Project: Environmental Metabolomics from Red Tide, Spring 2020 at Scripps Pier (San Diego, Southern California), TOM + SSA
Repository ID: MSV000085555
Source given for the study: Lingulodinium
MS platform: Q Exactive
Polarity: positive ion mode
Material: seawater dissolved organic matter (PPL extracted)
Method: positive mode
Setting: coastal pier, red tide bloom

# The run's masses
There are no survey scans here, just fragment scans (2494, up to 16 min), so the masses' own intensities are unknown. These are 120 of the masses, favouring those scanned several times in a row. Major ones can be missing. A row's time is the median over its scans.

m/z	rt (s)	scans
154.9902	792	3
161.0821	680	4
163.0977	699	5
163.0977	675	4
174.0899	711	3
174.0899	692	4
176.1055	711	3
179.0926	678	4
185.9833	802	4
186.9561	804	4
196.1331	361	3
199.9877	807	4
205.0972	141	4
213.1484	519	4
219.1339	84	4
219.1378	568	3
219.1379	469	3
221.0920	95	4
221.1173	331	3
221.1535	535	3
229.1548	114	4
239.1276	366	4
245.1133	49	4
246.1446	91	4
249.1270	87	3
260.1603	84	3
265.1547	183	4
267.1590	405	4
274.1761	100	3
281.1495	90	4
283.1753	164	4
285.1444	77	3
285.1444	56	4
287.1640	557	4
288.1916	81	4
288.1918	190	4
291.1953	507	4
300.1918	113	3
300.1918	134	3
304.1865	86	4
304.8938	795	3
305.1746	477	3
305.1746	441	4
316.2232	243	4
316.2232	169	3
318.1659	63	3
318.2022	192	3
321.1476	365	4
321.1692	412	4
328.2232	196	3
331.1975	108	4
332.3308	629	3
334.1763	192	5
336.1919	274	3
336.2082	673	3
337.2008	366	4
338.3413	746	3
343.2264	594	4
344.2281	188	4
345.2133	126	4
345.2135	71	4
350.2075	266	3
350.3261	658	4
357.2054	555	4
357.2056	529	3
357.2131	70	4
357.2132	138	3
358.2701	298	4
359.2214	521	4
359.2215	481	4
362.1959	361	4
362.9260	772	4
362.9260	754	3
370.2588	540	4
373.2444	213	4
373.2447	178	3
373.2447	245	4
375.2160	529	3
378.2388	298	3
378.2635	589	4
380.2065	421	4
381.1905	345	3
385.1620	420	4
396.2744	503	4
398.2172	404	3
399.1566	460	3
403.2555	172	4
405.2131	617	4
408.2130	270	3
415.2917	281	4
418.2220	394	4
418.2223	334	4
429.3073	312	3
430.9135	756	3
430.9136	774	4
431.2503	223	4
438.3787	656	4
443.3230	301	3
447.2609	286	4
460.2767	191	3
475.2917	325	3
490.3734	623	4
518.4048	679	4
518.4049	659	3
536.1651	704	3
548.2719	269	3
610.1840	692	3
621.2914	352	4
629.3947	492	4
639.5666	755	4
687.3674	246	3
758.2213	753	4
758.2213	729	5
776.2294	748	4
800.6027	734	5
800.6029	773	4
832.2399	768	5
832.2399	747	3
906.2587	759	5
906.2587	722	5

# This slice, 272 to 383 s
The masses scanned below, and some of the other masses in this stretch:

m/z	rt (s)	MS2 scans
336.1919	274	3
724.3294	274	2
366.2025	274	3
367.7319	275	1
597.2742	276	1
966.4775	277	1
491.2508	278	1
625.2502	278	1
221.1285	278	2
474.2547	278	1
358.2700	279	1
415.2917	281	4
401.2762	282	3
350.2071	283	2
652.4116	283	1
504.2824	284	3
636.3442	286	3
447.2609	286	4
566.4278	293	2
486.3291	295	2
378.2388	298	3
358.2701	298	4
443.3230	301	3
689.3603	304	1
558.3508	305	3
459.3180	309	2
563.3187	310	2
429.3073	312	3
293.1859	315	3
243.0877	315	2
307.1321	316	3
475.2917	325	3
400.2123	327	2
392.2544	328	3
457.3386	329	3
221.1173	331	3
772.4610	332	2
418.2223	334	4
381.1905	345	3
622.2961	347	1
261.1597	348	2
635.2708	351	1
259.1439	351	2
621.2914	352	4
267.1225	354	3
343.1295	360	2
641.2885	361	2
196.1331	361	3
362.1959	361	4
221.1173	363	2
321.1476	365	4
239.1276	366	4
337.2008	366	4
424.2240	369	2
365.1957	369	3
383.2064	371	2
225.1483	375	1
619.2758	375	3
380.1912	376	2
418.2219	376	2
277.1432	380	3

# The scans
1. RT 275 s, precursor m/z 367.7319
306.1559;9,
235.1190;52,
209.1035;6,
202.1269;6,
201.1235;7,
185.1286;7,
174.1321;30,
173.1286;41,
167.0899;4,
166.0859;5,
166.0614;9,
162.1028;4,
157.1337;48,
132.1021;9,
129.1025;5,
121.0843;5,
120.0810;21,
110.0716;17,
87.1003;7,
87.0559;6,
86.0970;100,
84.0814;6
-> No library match. Formula: undetermined. By mass alone: 157.1337 C8H17N2O+, 132.1021 C6H14NO2+, 120.0810 C8H10N+, 110.0716 C5H8N3+, 87.0559 C3H7N2O+, 86.0970 C5H12N+, 84.0814 C5H10N+.

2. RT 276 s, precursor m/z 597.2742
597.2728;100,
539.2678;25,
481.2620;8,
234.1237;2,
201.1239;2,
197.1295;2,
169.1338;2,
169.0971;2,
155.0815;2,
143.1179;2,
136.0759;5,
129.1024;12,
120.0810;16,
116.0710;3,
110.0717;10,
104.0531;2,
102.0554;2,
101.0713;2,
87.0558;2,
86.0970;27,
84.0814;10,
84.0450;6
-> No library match. Formula: undetermined. By mass alone: 169.1338 C9H17N2O+, 169.0971 C8H13N2O2+, 155.0815 C7H11N2O2+, 143.1179 C7H15N2O+, 136.0759 C8H10NO+, 129.1024 C6H13N2O+, 120.0810 C8H10N+, 116.0710 C5H10NO2+, 110.0717 C5H8N3+, 102.0554 C4H8NO2+, 101.0713 C4H9N2O+, 87.0558 C3H7N2O+, 86.0970 C5H12N+, 84.0814 C5H10N+, 84.0450 C4H6NO+.

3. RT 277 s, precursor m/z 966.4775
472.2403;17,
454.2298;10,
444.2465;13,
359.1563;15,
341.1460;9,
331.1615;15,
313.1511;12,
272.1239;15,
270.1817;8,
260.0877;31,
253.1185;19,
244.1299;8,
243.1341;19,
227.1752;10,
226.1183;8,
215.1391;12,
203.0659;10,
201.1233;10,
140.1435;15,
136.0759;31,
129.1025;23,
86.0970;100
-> Ion formula probably C43H68N9O16+.
Fragment ions: 331.1615 C13H23N4O6+ | 272.1239 C11H18N3O5+ | 270.1817 C13H24N3O3+ | 260.0877 C9H14N3O6+ | 253.1185 C12H17N2O4+ | 243.1341 C11H19N2O4+ | 227.1752 C12H23N2O2+ | 226.1183 C10H16N3O3+ | 215.1391 C10H19N2O3+ | 203.0659 C7H11N2O5+ | 201.1233 C9H17N2O3+ | 140.1435 C9H18N+ | 136.0759 C8H10NO+ | 129.1025 C6H13N2O+ | 86.0970 C5H12N+

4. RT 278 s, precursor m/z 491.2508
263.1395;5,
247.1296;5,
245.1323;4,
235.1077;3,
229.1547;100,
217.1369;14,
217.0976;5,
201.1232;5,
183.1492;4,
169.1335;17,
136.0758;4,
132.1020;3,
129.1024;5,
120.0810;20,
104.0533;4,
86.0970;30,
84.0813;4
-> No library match. Formula: undetermined. By mass alone: 169.1335 C9H17N2O+, 120.0810 C8H10N+, 86.0970 C5H12N+.

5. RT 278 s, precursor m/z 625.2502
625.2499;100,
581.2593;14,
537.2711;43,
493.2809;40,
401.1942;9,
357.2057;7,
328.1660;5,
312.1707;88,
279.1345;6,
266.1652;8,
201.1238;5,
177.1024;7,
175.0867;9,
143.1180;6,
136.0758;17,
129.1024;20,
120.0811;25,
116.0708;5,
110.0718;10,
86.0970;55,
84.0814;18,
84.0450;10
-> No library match. Formula: undetermined. By mass alone: 143.1180 C7H15N2O+, 136.0758 C8H10NO+, 129.1024 C6H13N2O+, 120.0811 C8H10N+, 116.0708 C5H10NO2+, 110.0718 C5H8N3+, 86.0970 C5H12N+, 84.0814 C5H10N+, 84.0450 C4H6NO+.

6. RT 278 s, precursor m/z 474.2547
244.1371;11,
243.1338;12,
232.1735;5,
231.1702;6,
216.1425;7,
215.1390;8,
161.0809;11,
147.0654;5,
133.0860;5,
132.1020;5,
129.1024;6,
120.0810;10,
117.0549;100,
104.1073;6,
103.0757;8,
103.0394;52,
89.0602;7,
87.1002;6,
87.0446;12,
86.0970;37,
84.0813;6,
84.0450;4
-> Ion formula probably C19H40NO12+. This spectrum alone may not be enough to confirm it.
Fragment ions: 161.0809 C7H13O4+ | 147.0654 C6H11O4+ | 133.0860 C6H13O3+ | 117.0549 C5H9O3+ | 103.0757 C5H11O2+ | 103.0394 C4H7O3+ | 89.0602 C4H9O2+ | 87.0446 C4H7O2+

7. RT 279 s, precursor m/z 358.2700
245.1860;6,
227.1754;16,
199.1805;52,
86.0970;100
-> C18H36N3O4+; most likely C18H35N3O4 as [M+H]+. No structure assigned.
Fragment ions: 245.1860 C12H25N2O3+ (C6H11NO lost) | 227.1754 C12H23N2O2+ (C6H13NO2 lost) | 199.1805 C11H23N2O+ (C7H13NO3 lost) | 86.0970 C5H12N+
Structure candidates for C18H35N3O4 [M+H]+, most likely first: Leu-leu-leu, CC(C)CC(N)C(=O)NC(CC(C)C)C(=O)NC(CC(C)C)C(=O)O (15%) | Ile-Ile-Ile, CCC(C)C(N)C(=O)NC(C(=O)NC(C(=O)O)C(C)CC)C(C)CC (4%) | something else (81%)

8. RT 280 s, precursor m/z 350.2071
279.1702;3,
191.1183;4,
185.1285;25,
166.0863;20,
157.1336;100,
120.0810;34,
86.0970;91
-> [M+H]+ of C18H27N3O4; probably Ile-Ala-Phe, CCC(C)C(N)C(=O)NC(C)C(=O)NC(Cc1ccccc1)C(=O)O or a near isomer. Likely class: Polypeptides.
Fragment ions: 191.1183 C11H15N2O+ (C7H13NO3 lost) | 185.1285 C9H17N2O2+ (C9H11NO2 lost) | 166.0863 C9H12NO2+ (C9H16N2O2 lost) | 157.1336 C8H17N2O+ (C10H11NO3 lost) | 120.0810 C8H10N+ | 86.0970 C5H12N+

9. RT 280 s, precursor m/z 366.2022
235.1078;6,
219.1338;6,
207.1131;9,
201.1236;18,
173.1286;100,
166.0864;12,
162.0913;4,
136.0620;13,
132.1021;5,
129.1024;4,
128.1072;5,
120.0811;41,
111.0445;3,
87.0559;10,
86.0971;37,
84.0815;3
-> Tentatively Ser-Leu-Phe, CC(C)CC(NC(=O)C(N)CO)C(=O)NC(Cc1ccccc1)C(=O)O or a related isomer (C18H27N3O5, [M+H]+). Likely class: Polypeptides.
Fragment ions: 235.1078 C12H15N2O3+ (C6H13NO2 lost) | 219.1338 C9H19N2O4+ (C9H9NO lost) | 207.1131 C11H15N2O2+ (C7H13NO3 lost) | 201.1236 C9H17N2O3+ (C9H11NO2 lost) | 173.1286 C8H17N2O2+ (C10H11NO3 lost) | 166.0864 C9H12NO2+ | 162.0913 C10H12NO+ | 132.1021 C6H14NO2+ | 128.1072 C7H14NO+ | 120.0811 C8H10N+ | 87.0559 C3H7N2O+ | 86.0971 C5H12N+
Structure candidates for C18H27N3O5 [M+H]+, most likely first: Ser-Leu-Phe, CC(C)CC(NC(=O)C(N)CO)C(=O)NC(Cc1ccccc1)C(=O)O (26%) | Ser-Ile-Phe, CCC(C)C(NC(=O)C(N)CO)C(=O)NC(Cc1ccccc1)C(=O)O (7%) | something else (67%)

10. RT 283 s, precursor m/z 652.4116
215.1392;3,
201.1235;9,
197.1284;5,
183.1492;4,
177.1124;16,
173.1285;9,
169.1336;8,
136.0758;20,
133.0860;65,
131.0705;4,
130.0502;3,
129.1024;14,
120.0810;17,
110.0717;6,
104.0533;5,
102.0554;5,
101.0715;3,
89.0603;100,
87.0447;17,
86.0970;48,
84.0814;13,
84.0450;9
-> Ion formula probably C28H62NO15+. This spectrum alone may not be enough to confirm it.
Fragment ions: 177.1124 C8H17O4+ | 133.0860 C6H13O3+ | 131.0705 C6H11O3+ | 89.0603 C4H9O2+ | 87.0447 C4H7O2+

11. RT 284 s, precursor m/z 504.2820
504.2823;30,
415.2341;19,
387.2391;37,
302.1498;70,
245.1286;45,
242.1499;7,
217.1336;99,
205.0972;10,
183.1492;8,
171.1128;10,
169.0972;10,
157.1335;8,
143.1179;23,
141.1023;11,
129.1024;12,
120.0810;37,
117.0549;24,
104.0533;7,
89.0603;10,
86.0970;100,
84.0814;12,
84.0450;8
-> Ion formula probably C25H38N5O6+.
Fragment ions: 504.2823 C25H38N5O6+ precursor | 415.2341 C22H31N4O4+ (C3H7NO2 lost) | 387.2391 C21H31N4O3+ (C4H7NO3 lost) | 302.1498 C16H20N3O3+ | 245.1286 C14H17N2O2+ | 242.1499 C11H20N3O3+ | 217.1336 C13H17N2O+ | 205.0972 C11H13N2O2+ | 183.1492 C10H19N2O+ | 171.1128 C8H15N2O2+ | 169.0972 C8H13N2O2+ | 157.1335 C8H17N2O+ | 143.1179 C7H15N2O+ | 141.1023 C7H13N2O+ | 129.1024 C6H13N2O+ | 120.0810 C8H10N+ | 117.0549 C5H9O3+ | 86.0970 C5H12N+ | 84.0814 C5H10N+ | 84.0450 C4H6NO+

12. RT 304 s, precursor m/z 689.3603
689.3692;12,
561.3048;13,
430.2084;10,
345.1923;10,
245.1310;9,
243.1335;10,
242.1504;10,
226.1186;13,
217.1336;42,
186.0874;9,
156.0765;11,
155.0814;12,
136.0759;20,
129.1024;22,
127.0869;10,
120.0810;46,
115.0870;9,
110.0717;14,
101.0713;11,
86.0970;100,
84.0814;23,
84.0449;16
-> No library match. Formula: undetermined. By mass alone: 156.0765 C6H10N3O2+, 155.0814 C7H11N2O2+, 136.0759 C8H10NO+, 129.1024 C6H13N2O+, 127.0869 C6H11N2O+, 120.0810 C8H10N+, 115.0870 C5H11N2O+, 110.0717 C5H8N3+, 101.0713 C4H9N2O+, 86.0970 C5H12N+, 84.0814 C5H10N+, 84.0449 C4H6NO+.

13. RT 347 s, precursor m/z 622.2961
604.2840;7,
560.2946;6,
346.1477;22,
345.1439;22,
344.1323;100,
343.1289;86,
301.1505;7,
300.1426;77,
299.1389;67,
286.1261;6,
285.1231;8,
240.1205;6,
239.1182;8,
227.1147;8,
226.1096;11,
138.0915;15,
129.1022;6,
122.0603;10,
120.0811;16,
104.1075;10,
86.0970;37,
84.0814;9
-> C33H41N4O8+; most likely C33H40N4O8 as [M+H]+. No structure assigned. Likely class: Tetrapyrroles and derivatives. The selected precursor is its M+1 isotope peak.

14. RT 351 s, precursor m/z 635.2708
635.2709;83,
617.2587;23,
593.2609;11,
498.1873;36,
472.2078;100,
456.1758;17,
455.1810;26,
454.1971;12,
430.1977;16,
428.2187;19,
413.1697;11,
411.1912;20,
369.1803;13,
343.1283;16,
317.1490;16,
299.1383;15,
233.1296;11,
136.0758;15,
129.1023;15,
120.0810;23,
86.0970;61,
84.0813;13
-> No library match. Formula candidates: C33H39N4O9+ 0.24. Neutral losses: C2H2O to 593.2609. By mass alone: 136.0758 C8H10NO+, 129.1023 C6H13N2O+, 120.0810 C8H10N+, 86.0970 C5H12N+, 84.0813 C5H10N+.

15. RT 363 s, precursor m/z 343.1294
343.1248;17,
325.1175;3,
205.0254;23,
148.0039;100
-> C13H24N2NaO5S+; most likely C13H24N2O5S as [M+Na]+. No structure assigned. Likely class: Carboxylic acids and derivatives.
Fragment ions: 205.0254 C4H10N2NaO4S+ (C9H14O lost)
Structure candidates for C13H24N2O5S [M+Na]+, most likely first: CCCCCCC=CC(=O)NCC(=O)NCCS(=O)(=O)O (in silico) (15%) | something else (85%)

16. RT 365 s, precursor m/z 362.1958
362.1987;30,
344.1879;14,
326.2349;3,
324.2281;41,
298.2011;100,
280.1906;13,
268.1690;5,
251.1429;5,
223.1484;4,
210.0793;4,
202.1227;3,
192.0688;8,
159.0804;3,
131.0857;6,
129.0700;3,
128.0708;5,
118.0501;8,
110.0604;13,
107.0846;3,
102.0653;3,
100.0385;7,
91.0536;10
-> Ion formula probably C20H28NO5+.

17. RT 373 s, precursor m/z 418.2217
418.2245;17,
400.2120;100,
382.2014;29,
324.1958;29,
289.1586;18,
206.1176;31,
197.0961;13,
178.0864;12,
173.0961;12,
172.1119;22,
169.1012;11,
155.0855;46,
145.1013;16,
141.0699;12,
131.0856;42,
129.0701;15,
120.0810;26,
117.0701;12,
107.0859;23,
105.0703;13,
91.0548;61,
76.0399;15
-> Ion formula C23H32NO6+; adduct and structure open.
Fragment ions: 418.2245 C23H32NO6+ precursor | 400.2120 C23H30NO5+ (H2O lost) | 382.2014 C23H28NO4+ (2 H2O lost) | 324.1958 C21H26NO2+ (C2H6O4 lost) | 289.1586 C21H21O+ | 206.1176 C12H16NO2+ | 197.0961 C14H13O+ | 178.0864 C10H12NO2+ | 173.0961 C12H13O+ | 172.1119 C12H14N+ | 169.1012 C13H13+ | 155.0855 C12H11+ | 145.1013 C11H13+ | 141.0699 C11H9+ | 131.0856 C10H11+ | 129.0701 C10H9+ | 120.0810 C8H10N+ | 117.0701 C9H9+ | 107.0859 C8H11+ | 105.0703 C8H9+ | 91.0548 C7H7+ | 76.0399 C2H6NO2+

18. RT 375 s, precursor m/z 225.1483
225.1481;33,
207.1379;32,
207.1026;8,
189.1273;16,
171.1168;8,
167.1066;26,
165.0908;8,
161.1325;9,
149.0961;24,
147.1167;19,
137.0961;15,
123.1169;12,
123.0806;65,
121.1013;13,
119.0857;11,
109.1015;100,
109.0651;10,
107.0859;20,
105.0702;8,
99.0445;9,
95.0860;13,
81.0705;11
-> C13H21O3+; most likely C13H20O3 as [M+H]+. No structure assigned.
Fragment ions: 225.1481 C13H21O3+ precursor | 207.1379 C13H19O2+ (H2O lost) | 189.1273 C13H17O+ (2 H2O lost) | 171.1168 C13H15+ (3 H2O lost) | 167.1066 C10H15O2+ (C3H6O lost) | 165.0908 C10H13O2+ (C3H8O lost) | 161.1325 C12H17+ (CH2O2 + H2O lost) | 149.0961 C10H13O+ (C3H8O2 lost) | 147.1167 C11H15+ (C2H6O3 lost) | 137.0961 C9H13O+ (C4H8O2 lost) | 123.1169 C9H15+ (C4H6O3 lost) | 123.0806 C8H11O+ (C5H10O2 lost) | 121.1013 C9H13+ (C4H8O3 lost) | 119.0857 C9H11+ (C4H10O3 lost) | 109.1015 C8H13+ (C5H8O3 lost) | 109.0651 C7H9O+ (C6H12O2 lost) | 107.0859 C8H11+ (C5H10O3 lost) | 105.0702 C8H9+ (C5H12O3 lost) | 99.0445 C5H7O2+ (C8H14O lost) | 95.0860 C7H11+ (C6H10O3 lost) | 81.0705 C6H9+ (C7H12O3 lost)

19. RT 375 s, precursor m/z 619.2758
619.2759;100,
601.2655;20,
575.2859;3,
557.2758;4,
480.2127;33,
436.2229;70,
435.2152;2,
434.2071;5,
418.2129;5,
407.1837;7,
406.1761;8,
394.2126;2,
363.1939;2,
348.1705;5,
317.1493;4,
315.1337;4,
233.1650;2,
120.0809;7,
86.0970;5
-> C33H39N4O8+; most likely C33H38N4O8 as [M+H]+. No structure assigned. Likely class: Tetrapyrroles and derivatives.
Fragment ions: 619.2759 C33H39N4O8+ precursor | 601.2655 C33H37N4O7+ (H2O lost) | 557.2758 C32H37N4O5+ (CH2O3 lost) | 480.2127 C26H30N3O6+ (C7H9NO2 lost) | 436.2229 C25H30N3O4+ (C8H9NO4 lost) | 434.2071 C25H28N3O4+ (C8H11NO4 lost) | 418.2129 C25H28N3O3+ | 406.1761 C23H24N3O4+ | 348.1705 C21H22N3O2+ | 317.1493 C17H21N2O4+ | 315.1337 C17H19N2O4+ | 120.0809 C8H10N+ | 86.0970 C5H12N+

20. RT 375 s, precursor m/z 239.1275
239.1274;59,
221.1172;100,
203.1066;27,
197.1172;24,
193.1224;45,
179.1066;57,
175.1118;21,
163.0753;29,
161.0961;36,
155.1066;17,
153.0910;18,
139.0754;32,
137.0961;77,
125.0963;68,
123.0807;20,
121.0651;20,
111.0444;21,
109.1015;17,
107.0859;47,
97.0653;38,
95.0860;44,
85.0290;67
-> C13H19O4+; most likely C13H18O4 as [M+H]+. No structure assigned.
Fragment ions: 239.1274 C13H19O4+ precursor | 221.1172 C13H17O3+ (H2O lost) | 203.1066 C13H15O2+ (2 H2O lost) | 197.1172 C11H17O3+ (C2H2O lost) | 193.1224 C12H17O2+ (CH2O2 lost) | 179.1066 C11H15O2+ (C2H4O2 lost) | 175.1118 C12H15O+ (CH2O2 + H2O lost) | 163.0753 C10H11O2+ (C3H8O2 lost) | 161.0961 C11H13O+ (C2H6O3 lost) | 155.1066 C9H15O2+ (C4H4O2 lost) | 153.0910 C9H13O2+ (C4H6O2 lost) | 139.0754 C8H11O2+ (C5H8O2 lost) | 137.0961 C9H13O+ (C4H6O3 lost) | 125.0963 C8H13O+ (C5H6O3 lost) | 123.0807 C8H11O+ (C5H8O3 lost) | 121.0651 C8H9O+ (C5H10O3 lost) | 111.0444 C6H7O2+ (C7H12O2 lost) | 109.1015 C8H13+ (C5H6O4 lost) | 107.0859 C8H11+ (C5H8O4 lost) | 97.0653 C6H9O+ (C7H10O3 lost) | 95.0860 C7H11+ (C6H8O4 lost) | 85.0290 C4H5O2+ (C9H14O2 lost)

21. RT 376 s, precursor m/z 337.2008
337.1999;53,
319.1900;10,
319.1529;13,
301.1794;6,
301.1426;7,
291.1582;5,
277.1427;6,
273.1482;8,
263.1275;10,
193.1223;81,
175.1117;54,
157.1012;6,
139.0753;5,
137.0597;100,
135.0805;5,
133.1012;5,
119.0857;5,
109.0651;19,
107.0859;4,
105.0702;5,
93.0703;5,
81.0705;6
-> Ion formula probably C19H29O5+.
Fragment ions: 337.1999 C19H29O5+ precursor | 319.1900 C19H27O4+ (H2O lost) | 301.1794 C19H25O3+ (2 H2O lost) | 291.1582 C17H23O4+ (C2H6O lost) | 277.1427 C16H21O4+ (C3H8O lost) | 273.1482 C17H21O3+ | 263.1275 C15H19O4+ (C4H10O lost) | 193.1223 C12H17O2+ (C7H12O3 lost) | 175.1117 C12H15O+ (C7H14O4 lost) | 157.1012 C12H13+ (C7H16O5 lost) | 139.0753 C8H11O2+ (C11H18O3 lost) | 137.0597 C8H9O2+ | 135.0805 C9H11O+ | 133.1012 C10H13+ | 119.0857 C9H11+ | 109.0651 C7H9O+ | 107.0859 C8H11+ | 105.0702 C8H9+ | 93.0703 C7H9+ | 81.0705 C6H9+

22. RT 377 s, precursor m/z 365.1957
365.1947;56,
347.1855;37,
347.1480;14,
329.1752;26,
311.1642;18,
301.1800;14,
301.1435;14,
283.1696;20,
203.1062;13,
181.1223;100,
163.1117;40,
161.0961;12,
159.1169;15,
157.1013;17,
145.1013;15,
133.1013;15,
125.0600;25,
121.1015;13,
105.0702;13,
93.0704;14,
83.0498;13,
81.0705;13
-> Ion formula C20H29O6+; adduct and structure open.
Fragment ions: 365.1947 C20H29O6+ precursor | 347.1855 C20H27O5+ (H2O lost) | 329.1752 C20H25O4+ (2 H2O lost) | 311.1642 C20H23O3+ (3 H2O lost) | 301.1800 C19H25O3+ (CH2O2 + H2O lost) | 301.1435 C18H21O4+ | 283.1696 C19H23O2+ | 203.1062 C13H15O2+ (C7H14O4 lost) | 181.1223 C11H17O2+ (C9H12O4 lost) | 163.1117 C11H15O+ | 161.0961 C11H13O+ | 159.1169 C12H15+ | 157.1013 C12H13+ | 145.1013 C11H13+ | 133.1013 C10H13+ | 125.0600 C7H9O2+ | 121.1015 C9H13+ | 105.0702 C8H9+ | 93.0704 C7H9+ | 83.0498 C5H7O+ | 81.0705 C6H9+

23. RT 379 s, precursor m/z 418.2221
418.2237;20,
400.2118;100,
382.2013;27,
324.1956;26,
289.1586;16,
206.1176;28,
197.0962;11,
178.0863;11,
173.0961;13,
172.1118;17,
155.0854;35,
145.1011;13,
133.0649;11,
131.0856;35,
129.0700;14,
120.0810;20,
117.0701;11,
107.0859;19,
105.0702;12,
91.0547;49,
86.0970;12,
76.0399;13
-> Ion formula C23H32NO6+; adduct and structure open.
Fragment ions: 418.2237 C23H32NO6+ precursor | 400.2118 C23H30NO5+ (H2O lost) | 382.2013 C23H28NO4+ (2 H2O lost) | 324.1956 C21H26NO2+ (C2H6O4 lost) | 289.1586 C21H21O+ | 206.1176 C12H16NO2+ | 197.0962 C14H13O+ | 178.0863 C10H12NO2+ | 173.0961 C12H13O+ | 172.1118 C12H14N+ | 155.0854 C12H11+ | 145.1011 C11H13+ | 133.0649 C9H9O+ | 131.0856 C10H11+ | 129.0700 C10H9+ | 120.0810 C8H10N+ | 117.0701 C9H9+ | 107.0859 C8H11+ | 105.0702 C8H9+ | 91.0547 C7H7+ | 86.0970 C5H12N+ | 76.0399 C2H6NO2+

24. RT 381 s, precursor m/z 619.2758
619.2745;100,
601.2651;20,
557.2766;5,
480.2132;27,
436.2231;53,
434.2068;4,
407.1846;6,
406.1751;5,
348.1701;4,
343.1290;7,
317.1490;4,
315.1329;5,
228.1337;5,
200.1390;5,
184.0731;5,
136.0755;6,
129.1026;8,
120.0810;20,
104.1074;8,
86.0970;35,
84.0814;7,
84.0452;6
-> C33H39N4O8+; most likely C33H38N4O8 as [M+H]+. No structure assigned. Likely class: Tetrapyrroles and derivatives.
Fragment ions: 619.2745 C33H39N4O8+ precursor | 601.2651 C33H37N4O7+ (H2O lost) | 557.2766 C32H37N4O5+ (CH2O3 lost) | 480.2132 C26H30N3O6+ (C7H9NO2 lost) | 436.2231 C25H30N3O4+ (C8H9NO4 lost) | 434.2068 C25H28N3O4+ (C8H11NO4 lost) | 406.1751 C23H24N3O4+ | 348.1701 C21H22N3O2+ | 343.1290 C18H19N2O5+ | 317.1490 C17H21N2O4+ | 228.1337 C10H18N3O3+ | 200.1390 C9H18N3O2+ | 136.0755 C8H10NO+ | 129.1026 C6H13N2O+ | 120.0810 C8H10N+ | 104.1074 C5H14NO+ | 86.0970 C5H12N+ | 84.0814 C5H10N+ | 84.0452 C4H6NO+

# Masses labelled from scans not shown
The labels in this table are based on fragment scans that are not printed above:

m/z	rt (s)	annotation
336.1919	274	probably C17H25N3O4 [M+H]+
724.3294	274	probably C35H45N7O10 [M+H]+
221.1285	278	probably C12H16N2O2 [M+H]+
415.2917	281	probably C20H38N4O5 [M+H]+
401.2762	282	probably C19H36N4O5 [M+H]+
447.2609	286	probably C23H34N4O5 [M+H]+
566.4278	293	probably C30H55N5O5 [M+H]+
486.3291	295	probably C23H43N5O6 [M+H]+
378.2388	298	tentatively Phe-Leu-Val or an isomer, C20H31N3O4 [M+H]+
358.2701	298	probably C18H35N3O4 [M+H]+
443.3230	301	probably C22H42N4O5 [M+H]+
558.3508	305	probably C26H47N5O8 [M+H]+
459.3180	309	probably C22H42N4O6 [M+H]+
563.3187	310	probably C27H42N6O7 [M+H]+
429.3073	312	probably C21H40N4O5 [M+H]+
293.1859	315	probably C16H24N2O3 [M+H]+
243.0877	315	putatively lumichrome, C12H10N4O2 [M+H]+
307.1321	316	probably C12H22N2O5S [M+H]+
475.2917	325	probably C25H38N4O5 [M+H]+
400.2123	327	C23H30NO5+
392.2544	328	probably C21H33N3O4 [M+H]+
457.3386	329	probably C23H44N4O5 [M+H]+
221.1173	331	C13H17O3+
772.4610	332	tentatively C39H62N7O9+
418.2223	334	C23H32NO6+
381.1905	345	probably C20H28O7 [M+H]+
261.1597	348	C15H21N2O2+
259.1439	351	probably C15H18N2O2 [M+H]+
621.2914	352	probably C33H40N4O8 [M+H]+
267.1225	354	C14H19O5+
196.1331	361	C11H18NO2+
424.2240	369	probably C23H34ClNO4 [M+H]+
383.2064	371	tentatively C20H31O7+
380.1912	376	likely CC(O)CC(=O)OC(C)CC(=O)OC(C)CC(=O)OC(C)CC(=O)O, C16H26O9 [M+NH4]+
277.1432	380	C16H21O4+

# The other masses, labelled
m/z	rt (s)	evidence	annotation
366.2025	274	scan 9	tentatively Ser-Leu-Phe or an isomer, C18H27N3O5 [M+H]+
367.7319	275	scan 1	unknown
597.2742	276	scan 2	unknown
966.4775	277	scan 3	tentatively C43H68N9O16+
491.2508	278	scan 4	unknown
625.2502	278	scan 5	unknown
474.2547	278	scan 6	tentatively C19H40NO12+
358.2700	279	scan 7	probably C18H35N3O4 [M+H]+
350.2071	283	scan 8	likely Ile-Ala-Phe or an isomer, C18H27N3O4 [M+H]+
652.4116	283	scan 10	tentatively C28H62NO15+
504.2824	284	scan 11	tentatively C25H38N5O6+
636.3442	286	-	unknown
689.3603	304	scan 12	unknown
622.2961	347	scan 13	perhaps an isotope peak of C33H41N4O8+
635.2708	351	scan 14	unknown
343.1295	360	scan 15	probably C13H24N2O5S [M+Na]+
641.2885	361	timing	probably [2M+H]+ of the molecule that gives 343.1295 (C13H24N2O5S)
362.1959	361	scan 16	tentatively C20H28NO5+
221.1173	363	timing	probably [M+H-H2O]+ of the molecule that gives 239.1276 (C13H18O4)
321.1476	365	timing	probably [M+H]+ of the molecule that gives 343.1295 (C13H24N2O5S)
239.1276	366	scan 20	probably C13H18O4 [M+H]+
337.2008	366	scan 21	tentatively C19H29O5+
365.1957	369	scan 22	C20H29O6+
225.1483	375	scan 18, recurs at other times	probably C13H20O3 [M+H]+ (perhaps background, or a peak's tail)
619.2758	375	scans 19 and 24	probably C33H38N4O8 [M+H]+
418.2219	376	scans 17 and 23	C23H32NO6+

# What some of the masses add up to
- At 360 s, 3 masses probably come from one molecule, C13H24N2O5S: 343.1295 [M+Na]+, 321.1476 [M+H]+ and 641.2885 [2M+H]+.
- At 366 s, 2 masses probably come from one molecule, C13H18O4: 239.1276 [M+H]+ and 221.1173 [M+H-H2O]+.